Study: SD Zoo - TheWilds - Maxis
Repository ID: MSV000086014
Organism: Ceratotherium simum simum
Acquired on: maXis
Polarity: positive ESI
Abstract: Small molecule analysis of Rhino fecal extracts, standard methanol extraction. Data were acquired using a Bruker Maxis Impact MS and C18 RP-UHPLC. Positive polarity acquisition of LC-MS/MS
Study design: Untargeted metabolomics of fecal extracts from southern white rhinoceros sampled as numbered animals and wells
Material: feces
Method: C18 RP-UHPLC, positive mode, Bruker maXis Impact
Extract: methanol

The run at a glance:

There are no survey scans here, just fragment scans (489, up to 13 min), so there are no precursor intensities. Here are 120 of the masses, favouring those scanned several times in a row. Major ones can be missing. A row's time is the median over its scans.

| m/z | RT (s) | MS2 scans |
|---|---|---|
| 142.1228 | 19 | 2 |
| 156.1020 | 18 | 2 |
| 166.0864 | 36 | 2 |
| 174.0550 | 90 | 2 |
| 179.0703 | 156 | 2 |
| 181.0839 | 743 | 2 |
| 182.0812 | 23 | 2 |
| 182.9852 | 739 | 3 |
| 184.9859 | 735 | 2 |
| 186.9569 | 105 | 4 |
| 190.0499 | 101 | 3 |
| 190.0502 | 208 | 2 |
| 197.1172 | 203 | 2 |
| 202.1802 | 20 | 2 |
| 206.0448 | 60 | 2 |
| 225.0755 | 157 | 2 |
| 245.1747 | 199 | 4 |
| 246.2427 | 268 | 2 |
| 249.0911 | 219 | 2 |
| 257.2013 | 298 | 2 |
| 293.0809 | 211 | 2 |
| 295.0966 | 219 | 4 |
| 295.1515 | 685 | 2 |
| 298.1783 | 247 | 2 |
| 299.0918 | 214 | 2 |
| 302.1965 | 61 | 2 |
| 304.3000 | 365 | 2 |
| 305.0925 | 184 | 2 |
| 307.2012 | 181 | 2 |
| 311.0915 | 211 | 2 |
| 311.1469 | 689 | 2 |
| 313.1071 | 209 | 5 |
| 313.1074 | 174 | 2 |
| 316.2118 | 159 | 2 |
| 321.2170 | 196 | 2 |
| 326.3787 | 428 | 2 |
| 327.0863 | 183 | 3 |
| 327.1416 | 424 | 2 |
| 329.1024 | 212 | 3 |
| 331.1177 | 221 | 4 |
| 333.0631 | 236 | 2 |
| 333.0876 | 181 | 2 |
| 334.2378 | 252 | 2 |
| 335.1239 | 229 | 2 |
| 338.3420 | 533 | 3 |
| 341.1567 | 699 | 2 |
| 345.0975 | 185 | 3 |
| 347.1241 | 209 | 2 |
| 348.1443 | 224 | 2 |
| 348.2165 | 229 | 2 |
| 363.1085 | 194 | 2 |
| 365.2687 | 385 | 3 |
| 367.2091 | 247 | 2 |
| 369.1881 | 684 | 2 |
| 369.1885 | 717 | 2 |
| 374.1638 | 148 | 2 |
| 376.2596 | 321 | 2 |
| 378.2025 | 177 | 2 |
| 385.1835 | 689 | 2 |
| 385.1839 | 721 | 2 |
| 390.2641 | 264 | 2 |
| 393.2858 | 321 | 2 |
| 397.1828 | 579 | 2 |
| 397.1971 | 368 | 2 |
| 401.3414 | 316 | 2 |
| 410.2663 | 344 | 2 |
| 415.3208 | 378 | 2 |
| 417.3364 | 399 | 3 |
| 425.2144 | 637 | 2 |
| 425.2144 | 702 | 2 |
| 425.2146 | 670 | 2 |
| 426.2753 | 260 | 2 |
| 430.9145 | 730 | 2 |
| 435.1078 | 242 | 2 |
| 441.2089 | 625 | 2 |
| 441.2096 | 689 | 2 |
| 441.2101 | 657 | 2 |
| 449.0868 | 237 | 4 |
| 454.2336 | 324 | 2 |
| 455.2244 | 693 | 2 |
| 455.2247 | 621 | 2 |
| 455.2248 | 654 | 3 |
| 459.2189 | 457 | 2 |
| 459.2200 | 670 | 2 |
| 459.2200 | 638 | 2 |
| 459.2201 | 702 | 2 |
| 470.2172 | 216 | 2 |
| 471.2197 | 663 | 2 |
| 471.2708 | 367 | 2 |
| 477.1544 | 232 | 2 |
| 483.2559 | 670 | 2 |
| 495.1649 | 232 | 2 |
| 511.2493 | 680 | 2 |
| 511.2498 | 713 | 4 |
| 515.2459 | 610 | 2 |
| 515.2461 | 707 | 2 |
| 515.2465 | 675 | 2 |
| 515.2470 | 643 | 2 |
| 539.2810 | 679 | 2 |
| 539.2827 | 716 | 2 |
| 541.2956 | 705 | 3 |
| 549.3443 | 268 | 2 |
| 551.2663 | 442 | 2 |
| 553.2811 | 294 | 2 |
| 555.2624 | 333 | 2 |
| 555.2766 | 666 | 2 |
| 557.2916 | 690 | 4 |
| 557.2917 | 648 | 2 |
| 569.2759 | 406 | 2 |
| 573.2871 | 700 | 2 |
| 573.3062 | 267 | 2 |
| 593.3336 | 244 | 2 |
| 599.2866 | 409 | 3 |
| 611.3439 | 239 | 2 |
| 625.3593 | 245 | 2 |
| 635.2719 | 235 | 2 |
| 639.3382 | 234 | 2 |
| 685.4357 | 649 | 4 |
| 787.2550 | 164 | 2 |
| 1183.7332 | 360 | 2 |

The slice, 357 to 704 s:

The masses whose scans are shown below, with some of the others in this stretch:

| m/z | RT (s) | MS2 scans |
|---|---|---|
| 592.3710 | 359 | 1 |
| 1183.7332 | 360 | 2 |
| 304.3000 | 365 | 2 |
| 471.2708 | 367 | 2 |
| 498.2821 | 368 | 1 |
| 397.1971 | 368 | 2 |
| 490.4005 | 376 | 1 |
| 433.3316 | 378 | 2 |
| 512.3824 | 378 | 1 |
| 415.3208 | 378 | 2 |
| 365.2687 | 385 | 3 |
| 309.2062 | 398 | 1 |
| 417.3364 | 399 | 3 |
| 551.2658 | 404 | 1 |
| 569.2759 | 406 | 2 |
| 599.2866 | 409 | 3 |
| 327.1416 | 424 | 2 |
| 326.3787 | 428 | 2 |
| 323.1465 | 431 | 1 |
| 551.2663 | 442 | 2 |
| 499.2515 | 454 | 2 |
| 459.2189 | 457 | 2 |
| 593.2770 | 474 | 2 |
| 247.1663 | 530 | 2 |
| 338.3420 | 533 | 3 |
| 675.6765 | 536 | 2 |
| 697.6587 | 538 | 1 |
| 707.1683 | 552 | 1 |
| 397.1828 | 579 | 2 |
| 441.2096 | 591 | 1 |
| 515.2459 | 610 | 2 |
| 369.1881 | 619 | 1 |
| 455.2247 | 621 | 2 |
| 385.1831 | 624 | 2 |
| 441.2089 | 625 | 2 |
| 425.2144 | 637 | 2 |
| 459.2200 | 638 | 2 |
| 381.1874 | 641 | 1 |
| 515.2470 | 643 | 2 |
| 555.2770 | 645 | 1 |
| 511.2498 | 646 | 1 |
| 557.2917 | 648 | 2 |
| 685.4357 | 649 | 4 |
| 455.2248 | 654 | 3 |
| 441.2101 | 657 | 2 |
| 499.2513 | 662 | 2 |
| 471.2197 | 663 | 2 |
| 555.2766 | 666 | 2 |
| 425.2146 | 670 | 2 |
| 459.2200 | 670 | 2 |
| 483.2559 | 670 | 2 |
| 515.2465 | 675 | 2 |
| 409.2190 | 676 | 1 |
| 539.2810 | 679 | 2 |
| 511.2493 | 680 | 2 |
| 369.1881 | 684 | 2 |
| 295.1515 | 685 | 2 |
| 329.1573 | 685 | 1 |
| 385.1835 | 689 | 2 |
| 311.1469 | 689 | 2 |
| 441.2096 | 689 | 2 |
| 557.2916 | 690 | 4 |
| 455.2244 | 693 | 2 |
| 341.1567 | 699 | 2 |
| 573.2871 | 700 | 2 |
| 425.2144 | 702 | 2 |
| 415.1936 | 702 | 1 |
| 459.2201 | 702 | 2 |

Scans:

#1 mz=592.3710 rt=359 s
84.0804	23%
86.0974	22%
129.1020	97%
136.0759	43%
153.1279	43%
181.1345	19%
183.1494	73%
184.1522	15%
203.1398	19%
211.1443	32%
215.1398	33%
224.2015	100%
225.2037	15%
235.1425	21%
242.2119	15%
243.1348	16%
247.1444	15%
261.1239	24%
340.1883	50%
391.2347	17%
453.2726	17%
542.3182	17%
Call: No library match. No confident formula. Fragments with one fitting formula: 153.1279 C10H17O+, 136.0759 C8H10NO+, 84.0804 C5H10N+.

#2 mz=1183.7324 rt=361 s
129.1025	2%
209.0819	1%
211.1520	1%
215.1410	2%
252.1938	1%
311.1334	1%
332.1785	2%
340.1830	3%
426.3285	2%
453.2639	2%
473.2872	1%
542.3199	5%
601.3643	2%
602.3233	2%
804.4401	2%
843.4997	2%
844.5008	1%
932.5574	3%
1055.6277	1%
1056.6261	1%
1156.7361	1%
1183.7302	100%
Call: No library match. No confident formula. Fragments with one fitting formula: 129.1025 C6H13N2O+.

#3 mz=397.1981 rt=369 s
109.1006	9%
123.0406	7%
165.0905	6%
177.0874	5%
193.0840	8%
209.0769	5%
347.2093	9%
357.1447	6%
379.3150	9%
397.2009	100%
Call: Best ion formula, uncertain: C22H30NaO5+.

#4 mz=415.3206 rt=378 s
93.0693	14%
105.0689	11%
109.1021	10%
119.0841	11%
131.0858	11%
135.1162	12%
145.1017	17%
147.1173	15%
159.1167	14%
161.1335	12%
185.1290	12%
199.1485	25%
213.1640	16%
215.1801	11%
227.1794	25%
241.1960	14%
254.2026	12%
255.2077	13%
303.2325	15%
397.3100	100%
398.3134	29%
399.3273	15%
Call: Ion formula C27H43O3+; adduct and structure open. Likely class: Steroids and steroid derivatives.
Peak formulas, by exact mass:
93.0693 C7H9+
109.1021 C8H13+
131.0858 C10H11+
135.1162 C10H15+
145.1017 C11H13+
147.1173 C11H15+
159.1167 C12H15+
161.1335 C12H17+
199.1485 C15H19+
213.1640 C16H21+
215.1801 C16H23+
227.1794 C17H23+
241.1960 C18H25+
254.2026 C19H26+•
303.2325 C20H31O2+
397.3100 C27H41O2+ (loss of H2O)

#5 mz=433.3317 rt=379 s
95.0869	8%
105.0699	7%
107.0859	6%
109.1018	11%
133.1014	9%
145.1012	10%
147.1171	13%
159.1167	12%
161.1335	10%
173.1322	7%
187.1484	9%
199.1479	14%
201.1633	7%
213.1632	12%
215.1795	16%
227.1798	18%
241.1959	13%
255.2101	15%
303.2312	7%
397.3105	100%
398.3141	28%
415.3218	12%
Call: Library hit: trihydroxycholestanoic acid; C27H46O5; [M+H-H2O]+; CC(CCCC(C)C1CCC2C3C(O)CC4CC(O)CCC4(C)C3CC(O)C12C)C(=O)O. Isomers are not excluded. Compound class: Lipids and lipid-like molecules > Steroids and steroid derivatives.
Peak formulas, by exact mass:
105.0699 C8H9+
107.0859 C8H11+
109.1018 C8H13+
133.1014 C10H13+
145.1012 C11H13+
147.1171 C11H15+
159.1167 C12H15+
161.1335 C12H17+
173.1322 C13H17+
187.1484 C14H19+
199.1479 C15H19+
201.1633 C15H21+
213.1632 C16H21+
215.1795 C16H23+
227.1798 C17H23+
241.1959 C18H25+
255.2101 C19H27+
303.2312 C20H31O2+
397.3105 C27H41O2+ (loss of 2 H2O)
415.3218 C27H43O3+ (loss of H2O)

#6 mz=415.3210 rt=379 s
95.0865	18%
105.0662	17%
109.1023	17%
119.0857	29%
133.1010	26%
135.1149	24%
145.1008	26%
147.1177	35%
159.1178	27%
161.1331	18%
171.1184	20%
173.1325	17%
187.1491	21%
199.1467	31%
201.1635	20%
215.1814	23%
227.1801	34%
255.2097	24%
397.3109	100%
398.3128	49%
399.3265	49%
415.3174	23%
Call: Elutes with scan 5, and the two masses fit one molecule, C27H46O5, as [M+H-H2O]+ there and [M+H-2H2O]+ here. The ion is then C27H43O3+.
Peak formulas, by exact mass:
95.0865 C7H11+
119.0857 C9H11+
133.1010 C10H13+
145.1008 C11H13+
147.1177 C11H15+
159.1178 C12H15+
161.1331 C12H17+
173.1325 C13H17+
187.1491 C14H19+
201.1635 C15H21+
227.1801 C17H23+
397.3109 C27H41O2+ (loss of H2O)
415.3174 precursor

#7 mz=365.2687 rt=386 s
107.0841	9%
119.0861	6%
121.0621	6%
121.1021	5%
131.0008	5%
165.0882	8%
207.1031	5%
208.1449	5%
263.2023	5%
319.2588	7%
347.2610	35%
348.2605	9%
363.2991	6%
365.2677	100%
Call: Best ion formula, uncertain: C22H37O4+.

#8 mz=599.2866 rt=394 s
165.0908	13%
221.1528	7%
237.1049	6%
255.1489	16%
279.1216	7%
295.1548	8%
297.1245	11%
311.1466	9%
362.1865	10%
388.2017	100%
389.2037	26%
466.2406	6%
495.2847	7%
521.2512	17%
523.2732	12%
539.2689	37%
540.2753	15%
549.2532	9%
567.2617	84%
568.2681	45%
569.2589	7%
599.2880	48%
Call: Best ion formula, uncertain: C34H39N4O6+. Likely class: Tetrapyrroles and derivatives.
Peak formulas, by exact mass:
165.0908 C10H13O2+
255.1489 C16H19N2O+
297.1245 C17H17N2O3+
362.1865 C22H24N3O2+
388.2017 C24H26N3O2+
521.2512 C29H35N3O6+•
567.2617 C33H35N4O5+ (loss of CH4O)
568.2681 C33H36N4O5+•
599.2880 precursor

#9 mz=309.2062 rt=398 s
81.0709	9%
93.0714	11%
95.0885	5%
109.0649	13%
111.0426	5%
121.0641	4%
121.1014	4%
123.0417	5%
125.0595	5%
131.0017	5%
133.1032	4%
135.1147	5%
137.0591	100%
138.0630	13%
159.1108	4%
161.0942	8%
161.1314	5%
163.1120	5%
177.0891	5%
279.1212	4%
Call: Likely formula C18H28O4 ([M+H]+, ion C18H29O4+).
Peak formulas, by exact mass:
81.0709 C6H9+
109.0649 C7H9O+
121.0641 C8H9O+
121.1014 C9H13+
125.0595 C7H9O2+
137.0591 C8H9O2+
163.1120 C11H15O+

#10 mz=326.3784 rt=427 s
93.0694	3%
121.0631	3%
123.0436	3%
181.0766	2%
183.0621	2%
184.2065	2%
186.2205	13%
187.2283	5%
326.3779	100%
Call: Ion formula C22H48N+; adduct and structure open. A better scan would help confirm this.

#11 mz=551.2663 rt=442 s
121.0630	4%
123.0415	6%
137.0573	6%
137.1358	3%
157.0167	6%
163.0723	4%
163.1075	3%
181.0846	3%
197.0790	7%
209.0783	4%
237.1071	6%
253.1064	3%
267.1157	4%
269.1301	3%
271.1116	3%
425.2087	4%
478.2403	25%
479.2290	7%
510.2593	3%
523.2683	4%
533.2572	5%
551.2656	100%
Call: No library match. No confident formula. Precursor loses H2O to 533.2572. Fragments with one fitting formula: 163.1075 C6H15N2O3+.

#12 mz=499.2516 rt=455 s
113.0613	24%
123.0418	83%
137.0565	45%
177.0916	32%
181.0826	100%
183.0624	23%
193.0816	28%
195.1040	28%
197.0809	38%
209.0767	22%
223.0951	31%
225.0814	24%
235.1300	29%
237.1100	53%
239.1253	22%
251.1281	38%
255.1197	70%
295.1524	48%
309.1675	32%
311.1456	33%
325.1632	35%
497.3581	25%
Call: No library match. No confident formula.

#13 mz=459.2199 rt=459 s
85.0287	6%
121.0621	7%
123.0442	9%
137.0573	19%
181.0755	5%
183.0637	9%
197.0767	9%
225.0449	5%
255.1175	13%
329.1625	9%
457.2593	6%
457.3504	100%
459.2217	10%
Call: Probably not a sample metabolite as such: magnesium adduct ion, MgC16H38N3O8Cl+. A better scan would help confirm this.

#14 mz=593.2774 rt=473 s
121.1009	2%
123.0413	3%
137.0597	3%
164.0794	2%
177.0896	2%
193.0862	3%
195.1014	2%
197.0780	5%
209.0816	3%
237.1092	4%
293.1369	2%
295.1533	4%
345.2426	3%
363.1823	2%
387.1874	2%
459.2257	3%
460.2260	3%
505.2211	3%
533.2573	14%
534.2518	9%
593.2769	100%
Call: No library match. No confident formula. Precursor loses C2H4O2 to 533.2573. Fragments with one fitting formula: 121.1009 C9H13+.

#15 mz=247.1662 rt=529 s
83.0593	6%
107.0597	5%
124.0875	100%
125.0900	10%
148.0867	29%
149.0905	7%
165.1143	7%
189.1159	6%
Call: Best ion formula, uncertain: C12H19N6+.
Peak formulas, by exact mass:
107.0597 C6H7N2+
124.0875 C6H10N3+
148.0867 C8H10N3+ (loss of C4H9N3)
165.1143 C8H13N4+ (loss of C4H6N2)

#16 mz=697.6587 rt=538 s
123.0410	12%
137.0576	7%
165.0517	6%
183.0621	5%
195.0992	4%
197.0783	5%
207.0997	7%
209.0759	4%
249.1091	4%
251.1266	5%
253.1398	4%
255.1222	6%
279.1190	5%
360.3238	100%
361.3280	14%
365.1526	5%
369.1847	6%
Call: Ion formula C44H86N2NaO2+; adduct and structure open. This ion alone may not settle the call.
Peak formulas, by exact mass:
137.0576 C6H10NaO2+
360.3238 C22H43NNaO+

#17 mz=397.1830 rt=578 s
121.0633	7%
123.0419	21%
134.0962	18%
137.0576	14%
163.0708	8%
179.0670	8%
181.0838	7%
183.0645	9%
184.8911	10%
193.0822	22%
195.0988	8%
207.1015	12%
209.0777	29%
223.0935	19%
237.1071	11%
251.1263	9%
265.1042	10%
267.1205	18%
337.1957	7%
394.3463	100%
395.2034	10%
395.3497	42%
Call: Best ion formula, uncertain: C18H30NaO8+. Much of the strong signal is not assigned to this ion.

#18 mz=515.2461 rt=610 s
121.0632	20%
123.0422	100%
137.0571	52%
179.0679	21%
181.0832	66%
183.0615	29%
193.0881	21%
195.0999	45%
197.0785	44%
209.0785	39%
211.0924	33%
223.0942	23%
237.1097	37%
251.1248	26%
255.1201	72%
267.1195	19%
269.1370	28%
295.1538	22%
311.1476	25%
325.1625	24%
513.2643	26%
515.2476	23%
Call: Best ion formula, uncertain: C21H35N6O9+. The call may need more than this one scan.
Peak formulas, by exact mass:
121.0632 C6H7N3+•
179.0679 C6H7N6O+
181.0832 C6H9N6O+
183.0615 C4H11N2O6+
193.0881 C14H11N+•
195.0999 C7H11N6O+
197.0785 C6H9N6O2+
209.0785 C7H9N6O2+
211.0924 C6H15N2O6+
223.0942 C8H11N6O2+
237.1097 C9H13N6O2+
269.1370 C10H17N6O3+
295.1538 C16H23O5+
311.1476 C12H19N6O4+
325.1625 C13H21N6O4+
515.2476 precursor

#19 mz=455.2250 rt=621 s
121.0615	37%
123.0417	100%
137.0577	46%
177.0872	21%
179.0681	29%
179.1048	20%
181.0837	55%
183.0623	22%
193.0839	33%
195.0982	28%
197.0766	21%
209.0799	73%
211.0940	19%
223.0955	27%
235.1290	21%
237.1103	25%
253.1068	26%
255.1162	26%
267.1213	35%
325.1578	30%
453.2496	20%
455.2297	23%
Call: Likely formula C21H36O9 ([M+Na]+, ion C21H36NaO9+).

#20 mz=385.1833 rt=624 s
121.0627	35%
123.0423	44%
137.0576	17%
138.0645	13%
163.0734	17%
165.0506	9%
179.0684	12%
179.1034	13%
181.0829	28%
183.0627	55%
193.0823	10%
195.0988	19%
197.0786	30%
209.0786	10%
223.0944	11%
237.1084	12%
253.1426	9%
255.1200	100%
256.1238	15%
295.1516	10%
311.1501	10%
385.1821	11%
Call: Best ion formula, uncertain: C17H30NaO8+.
Peak formulas, by exact mass:
121.0627 C6H10NaO+
137.0576 C6H10NaO2+
163.0734 C8H12NaO2+
179.0684 C8H12NaO3+
181.0829 C8H14NaO3+
183.0627 C7H12NaO4+
195.0988 C9H16NaO3+
197.0786 C8H14NaO4+
209.0786 C9H14NaO4+
223.0944 C10H16NaO4+
253.1426 C14H21O4+
255.1200 C11H20NaO5+
295.1516 C14H24NaO5+ (loss of C3H6O3)
311.1501 C16H23O6+
385.1821 precursor

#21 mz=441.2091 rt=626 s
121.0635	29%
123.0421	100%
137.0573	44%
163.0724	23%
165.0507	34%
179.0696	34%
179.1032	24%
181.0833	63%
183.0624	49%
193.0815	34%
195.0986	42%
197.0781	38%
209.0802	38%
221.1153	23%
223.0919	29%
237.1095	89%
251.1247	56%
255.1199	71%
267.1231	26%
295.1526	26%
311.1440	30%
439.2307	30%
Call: Likely formula C20H34O9 ([M+Na]+, ion C20H34NaO9+). A better scan would help confirm this.
Peak formulas, by exact mass:
121.0635 C6H10NaO+
137.0573 C6H10NaO2+
163.0724 C8H12NaO2+
179.0696 C10H11O3+
181.0833 C8H14NaO3+
183.0624 C7H12NaO4+
195.0986 C9H16NaO3+
197.0781 C8H14NaO4+
209.0802 C11H13O4+
221.1153 C11H18NaO3+
237.1095 C11H18NaO4+
251.1247 C12H20NaO4+
255.1199 C11H20NaO5+
267.1231 C14H19O5+
295.1526 C14H24NaO5+

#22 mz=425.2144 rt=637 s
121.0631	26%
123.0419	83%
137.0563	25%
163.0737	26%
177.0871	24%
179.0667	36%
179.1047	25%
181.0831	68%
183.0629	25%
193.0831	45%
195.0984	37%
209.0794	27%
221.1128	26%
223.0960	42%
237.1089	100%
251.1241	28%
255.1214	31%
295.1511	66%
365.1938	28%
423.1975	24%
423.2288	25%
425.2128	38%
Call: Likely formula C20H34O8 ([M+Na]+, ion C20H34NaO8+).
Peak formulas, by exact mass:
121.0631 C6H10NaO+
163.0737 C8H12NaO2+
179.1047 C9H16NaO2+
181.0831 C8H14NaO3+
183.0629 C7H12NaO4+
193.0831 C9H14NaO3+
195.0984 C9H16NaO3+
209.0794 C9H14NaO4+
223.0960 C12H15O4+
237.1089 C11H18NaO4+
255.1214 C11H20NaO5+
295.1511 C14H24NaO5+
365.1938 C18H30NaO6+ (loss of C2H4O2)
425.2128 precursor

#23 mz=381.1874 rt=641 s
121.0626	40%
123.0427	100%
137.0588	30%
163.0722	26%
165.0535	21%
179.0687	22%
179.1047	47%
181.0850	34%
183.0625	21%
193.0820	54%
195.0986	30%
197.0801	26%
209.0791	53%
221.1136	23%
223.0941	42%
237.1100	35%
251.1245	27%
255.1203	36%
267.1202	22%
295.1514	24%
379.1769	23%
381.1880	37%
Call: Likely formula C18H30O7 ([M+Na]+, ion C18H30NaO7+).
Peak formulas, by exact mass:
121.0626 C6H10NaO+
163.0722 C8H12NaO2+
179.0687 C8H12NaO3+
179.1047 C9H16NaO2+
183.0625 C7H12NaO4+
195.0986 C9H16NaO3+
197.0801 C10H13O4+
209.0791 C9H14NaO4+
223.0941 C10H16NaO4+
237.1100 C11H18NaO4+
251.1245 C12H20NaO4+
255.1203 C11H20NaO5+
267.1202 C12H20NaO5+
295.1514 C14H24NaO5+ (loss of C4H6O2)
381.1880 precursor

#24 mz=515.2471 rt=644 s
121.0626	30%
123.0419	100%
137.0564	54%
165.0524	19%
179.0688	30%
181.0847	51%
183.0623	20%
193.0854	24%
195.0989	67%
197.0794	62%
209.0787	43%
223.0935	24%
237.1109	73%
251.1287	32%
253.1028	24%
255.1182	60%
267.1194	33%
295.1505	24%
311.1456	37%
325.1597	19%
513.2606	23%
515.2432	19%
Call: Best ion formula, uncertain: C21H35N6O9+. The call may need more than this one scan.
Peak formulas, by exact mass:
121.0626 C6H7N3+•
181.0847 C8H11N3O2+•
193.0854 C11H13O3+
195.0989 C7H11N6O+
197.0794 C8H11N3O3+•
209.0787 C7H9N6O2+
237.1109 C11H15N3O3+•
253.1028 C8H17N2O7+
515.2432 precursor

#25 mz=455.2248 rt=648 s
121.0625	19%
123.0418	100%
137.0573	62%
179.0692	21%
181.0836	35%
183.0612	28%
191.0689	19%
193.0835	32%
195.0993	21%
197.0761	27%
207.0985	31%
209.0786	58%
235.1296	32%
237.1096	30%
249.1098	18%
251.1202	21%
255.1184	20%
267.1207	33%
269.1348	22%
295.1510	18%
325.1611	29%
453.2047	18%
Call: Likely formula C21H36O9 ([M+Na]+, ion C21H36NaO9+).
Peak formulas, by exact mass:
121.0625 C6H10NaO+
137.0573 C6H10NaO2+
181.0836 C8H14NaO3+
191.0689 C9H12NaO3+
193.0835 C9H14NaO3+
195.0993 C9H16NaO3+
207.0985 C10H16NaO3+
209.0786 C9H14NaO4+
237.1096 C11H18NaO4+
249.1098 C12H18NaO4+
267.1207 C12H20NaO5+
295.1510 C14H24NaO5+
325.1611 C15H26NaO6+

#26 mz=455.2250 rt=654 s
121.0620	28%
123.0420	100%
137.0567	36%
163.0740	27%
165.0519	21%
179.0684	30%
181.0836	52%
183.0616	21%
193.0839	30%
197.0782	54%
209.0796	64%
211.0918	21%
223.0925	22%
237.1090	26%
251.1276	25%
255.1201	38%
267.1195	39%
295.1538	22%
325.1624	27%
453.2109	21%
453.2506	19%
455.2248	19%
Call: Likely formula C21H36O9 ([M+Na]+, ion C21H36NaO9+).
Peak formulas, by exact mass:
121.0620 C6H10NaO+
137.0567 C6H10NaO2+
163.0740 C8H12NaO2+
165.0519 C7H10NaO3+
179.0684 C8H12NaO3+
181.0836 C8H14NaO3+
193.0839 C9H14NaO3+
197.0782 C8H14NaO4+
209.0796 C9H14NaO4+
237.1090 C11H18NaO4+
251.1276 C14H19O4+
255.1201 C11H20NaO5+
267.1195 C12H20NaO5+
295.1538 C16H23O5+
325.1624 C15H26NaO6+
455.2248 precursor

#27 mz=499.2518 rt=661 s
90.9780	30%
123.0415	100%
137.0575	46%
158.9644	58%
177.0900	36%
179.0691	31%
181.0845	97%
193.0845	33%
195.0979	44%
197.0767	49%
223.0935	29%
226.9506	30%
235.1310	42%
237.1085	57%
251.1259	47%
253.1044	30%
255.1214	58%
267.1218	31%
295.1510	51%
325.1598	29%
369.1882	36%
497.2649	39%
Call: Best ion formula, uncertain: C23H40NaO10+. A better scan would help confirm this.
Peak formulas, by exact mass:
137.0575 C6H10NaO2+
181.0845 C8H14NaO3+
193.0845 C9H14NaO3+
223.0935 C10H16NaO4+
235.1310 C12H20NaO3+
251.1259 C12H20NaO4+
253.1044 C11H18NaO5+
255.1214 C11H20NaO5+
295.1510 C14H24NaO5+
369.1882 C17H30NaO7+

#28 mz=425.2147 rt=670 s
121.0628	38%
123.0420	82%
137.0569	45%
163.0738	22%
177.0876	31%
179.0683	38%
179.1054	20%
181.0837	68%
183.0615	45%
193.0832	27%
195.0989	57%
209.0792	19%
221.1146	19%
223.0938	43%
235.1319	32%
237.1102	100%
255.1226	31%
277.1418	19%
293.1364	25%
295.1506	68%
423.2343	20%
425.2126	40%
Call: Likely formula C20H34O8 ([M+Na]+, ion C20H34NaO8+).
Peak formulas, by exact mass:
121.0628 C6H10NaO+
137.0569 C6H10NaO2+
163.0738 C8H12NaO2+
179.0683 C8H12NaO3+
179.1054 C9H16NaO2+
181.0837 C8H14NaO3+
193.0832 C9H14NaO3+
195.0989 C9H16NaO3+
209.0792 C9H14NaO4+
221.1146 C11H18NaO3+
223.0938 C10H16NaO4+
237.1102 C11H18NaO4+
255.1226 C13H19O5+
277.1418 C14H22NaO4+
293.1364 C14H22NaO5+
295.1506 C14H24NaO5+
425.2126 precursor

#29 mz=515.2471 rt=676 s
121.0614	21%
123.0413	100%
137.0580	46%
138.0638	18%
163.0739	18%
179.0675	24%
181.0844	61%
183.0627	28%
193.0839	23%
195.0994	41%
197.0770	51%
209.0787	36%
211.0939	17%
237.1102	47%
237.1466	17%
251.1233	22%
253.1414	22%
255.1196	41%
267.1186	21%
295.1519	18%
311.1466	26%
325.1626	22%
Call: Best ion formula, uncertain: C23H40NaO11+. A better scan would help confirm this.
Peak formulas, by exact mass:
137.0580 C6H10NaO2+
163.0739 C8H12NaO2+
179.0675 C8H12NaO3+
181.0844 C8H14NaO3+
183.0627 C7H12NaO4+
193.0839 C9H14NaO3+
195.0994 C9H16NaO3+
209.0787 C9H14NaO4+
211.0939 C9H16NaO4+
237.1102 C11H18NaO4+
237.1466 C12H22NaO3+
253.1414 C12H22NaO4+
255.1196 C11H20NaO5+
295.1519 C14H24NaO5+
311.1466 C14H24NaO6+
325.1626 C15H26NaO6+

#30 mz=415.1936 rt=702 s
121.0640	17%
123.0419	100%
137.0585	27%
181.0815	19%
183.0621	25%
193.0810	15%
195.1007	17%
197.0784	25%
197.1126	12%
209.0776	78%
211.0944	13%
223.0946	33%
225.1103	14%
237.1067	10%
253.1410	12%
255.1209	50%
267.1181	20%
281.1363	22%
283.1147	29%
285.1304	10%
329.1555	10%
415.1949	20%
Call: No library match. No confident formula. Precursor loses C6H10O5 to 253.1410.

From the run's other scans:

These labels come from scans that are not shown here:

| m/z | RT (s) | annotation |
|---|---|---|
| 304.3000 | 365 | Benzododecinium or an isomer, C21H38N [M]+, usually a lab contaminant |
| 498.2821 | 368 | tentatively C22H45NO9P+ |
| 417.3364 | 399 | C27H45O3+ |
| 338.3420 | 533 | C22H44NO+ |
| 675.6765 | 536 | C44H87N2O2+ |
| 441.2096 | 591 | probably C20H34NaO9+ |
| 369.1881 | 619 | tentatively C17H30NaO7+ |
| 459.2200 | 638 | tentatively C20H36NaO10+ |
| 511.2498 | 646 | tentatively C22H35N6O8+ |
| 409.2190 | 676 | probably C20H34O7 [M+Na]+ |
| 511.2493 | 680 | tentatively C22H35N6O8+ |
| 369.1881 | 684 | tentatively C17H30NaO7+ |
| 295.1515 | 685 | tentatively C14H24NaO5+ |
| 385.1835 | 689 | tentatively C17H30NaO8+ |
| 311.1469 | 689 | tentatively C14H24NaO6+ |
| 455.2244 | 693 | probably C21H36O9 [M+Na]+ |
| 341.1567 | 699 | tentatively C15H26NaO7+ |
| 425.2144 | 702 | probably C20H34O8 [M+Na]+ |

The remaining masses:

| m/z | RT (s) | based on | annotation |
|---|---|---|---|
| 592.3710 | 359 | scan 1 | unknown |
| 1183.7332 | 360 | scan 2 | unknown |
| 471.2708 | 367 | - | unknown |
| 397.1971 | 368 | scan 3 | tentatively C22H30NaO5+ |
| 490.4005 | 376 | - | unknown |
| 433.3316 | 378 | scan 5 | putatively trihydroxycholestanoic acid, C27H46O5 [M+H-H2O]+ |
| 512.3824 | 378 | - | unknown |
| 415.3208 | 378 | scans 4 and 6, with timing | probably [M+H-2H2O]+ of the molecule that gives 433.3316 (putatively trihydroxycholestanoic acid) |
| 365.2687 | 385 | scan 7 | tentatively C22H37O4+ |
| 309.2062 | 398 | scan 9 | probably C18H28O4 [M+H]+ |
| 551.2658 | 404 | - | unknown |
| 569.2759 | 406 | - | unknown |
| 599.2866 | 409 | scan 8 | tentatively C34H39N4O6+ |
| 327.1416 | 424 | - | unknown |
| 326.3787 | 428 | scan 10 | probably C22H48N+ |
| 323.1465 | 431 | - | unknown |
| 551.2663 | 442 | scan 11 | unknown |
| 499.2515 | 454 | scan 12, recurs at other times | unknown (perhaps background, or a peak's tail) |
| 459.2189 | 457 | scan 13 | probably a magnesium adduct ion |
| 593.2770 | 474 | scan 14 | unknown |
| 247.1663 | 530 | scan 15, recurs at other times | tentatively C12H19N6+ (perhaps background, or a peak's tail) |
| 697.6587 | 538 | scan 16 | probably C44H86N2NaO2+ |
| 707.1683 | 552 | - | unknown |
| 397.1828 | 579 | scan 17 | tentatively C18H30NaO8+ (the spectrum may be mixed) |
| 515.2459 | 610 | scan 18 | tentatively C21H35N6O9+ |
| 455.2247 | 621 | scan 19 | probably C21H36O9 [M+Na]+ |
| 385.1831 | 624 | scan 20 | tentatively C17H30NaO8+ |
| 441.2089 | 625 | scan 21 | probably C20H34O9 [M+Na]+ |
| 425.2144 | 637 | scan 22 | probably C20H34O8 [M+Na]+ |
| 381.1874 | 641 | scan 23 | probably C18H30O7 [M+Na]+ |
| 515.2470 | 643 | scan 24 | tentatively C21H35N6O9+ |
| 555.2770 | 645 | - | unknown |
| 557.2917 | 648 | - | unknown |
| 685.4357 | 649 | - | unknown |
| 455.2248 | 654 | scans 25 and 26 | probably C21H36O9 [M+Na]+ |
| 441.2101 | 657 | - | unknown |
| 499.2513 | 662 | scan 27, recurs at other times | tentatively C23H40NaO10+ (perhaps background, or a peak's tail) |
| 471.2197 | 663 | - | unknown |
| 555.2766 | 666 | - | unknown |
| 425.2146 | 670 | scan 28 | probably C20H34O8 [M+Na]+ |
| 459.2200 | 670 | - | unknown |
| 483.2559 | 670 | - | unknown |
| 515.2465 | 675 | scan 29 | tentatively C23H40NaO11+ |
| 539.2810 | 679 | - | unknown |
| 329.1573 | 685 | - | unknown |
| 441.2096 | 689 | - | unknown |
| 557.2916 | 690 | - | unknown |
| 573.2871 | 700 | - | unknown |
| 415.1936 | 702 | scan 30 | unknown |
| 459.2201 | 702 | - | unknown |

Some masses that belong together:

- At 378 s, 2 masses probably come from one molecule, putatively trihydroxycholestanoic acid (C27H46O5): 433.3316 [M+H-H2O]+ and 415.3208 [M+H-2H2O]+.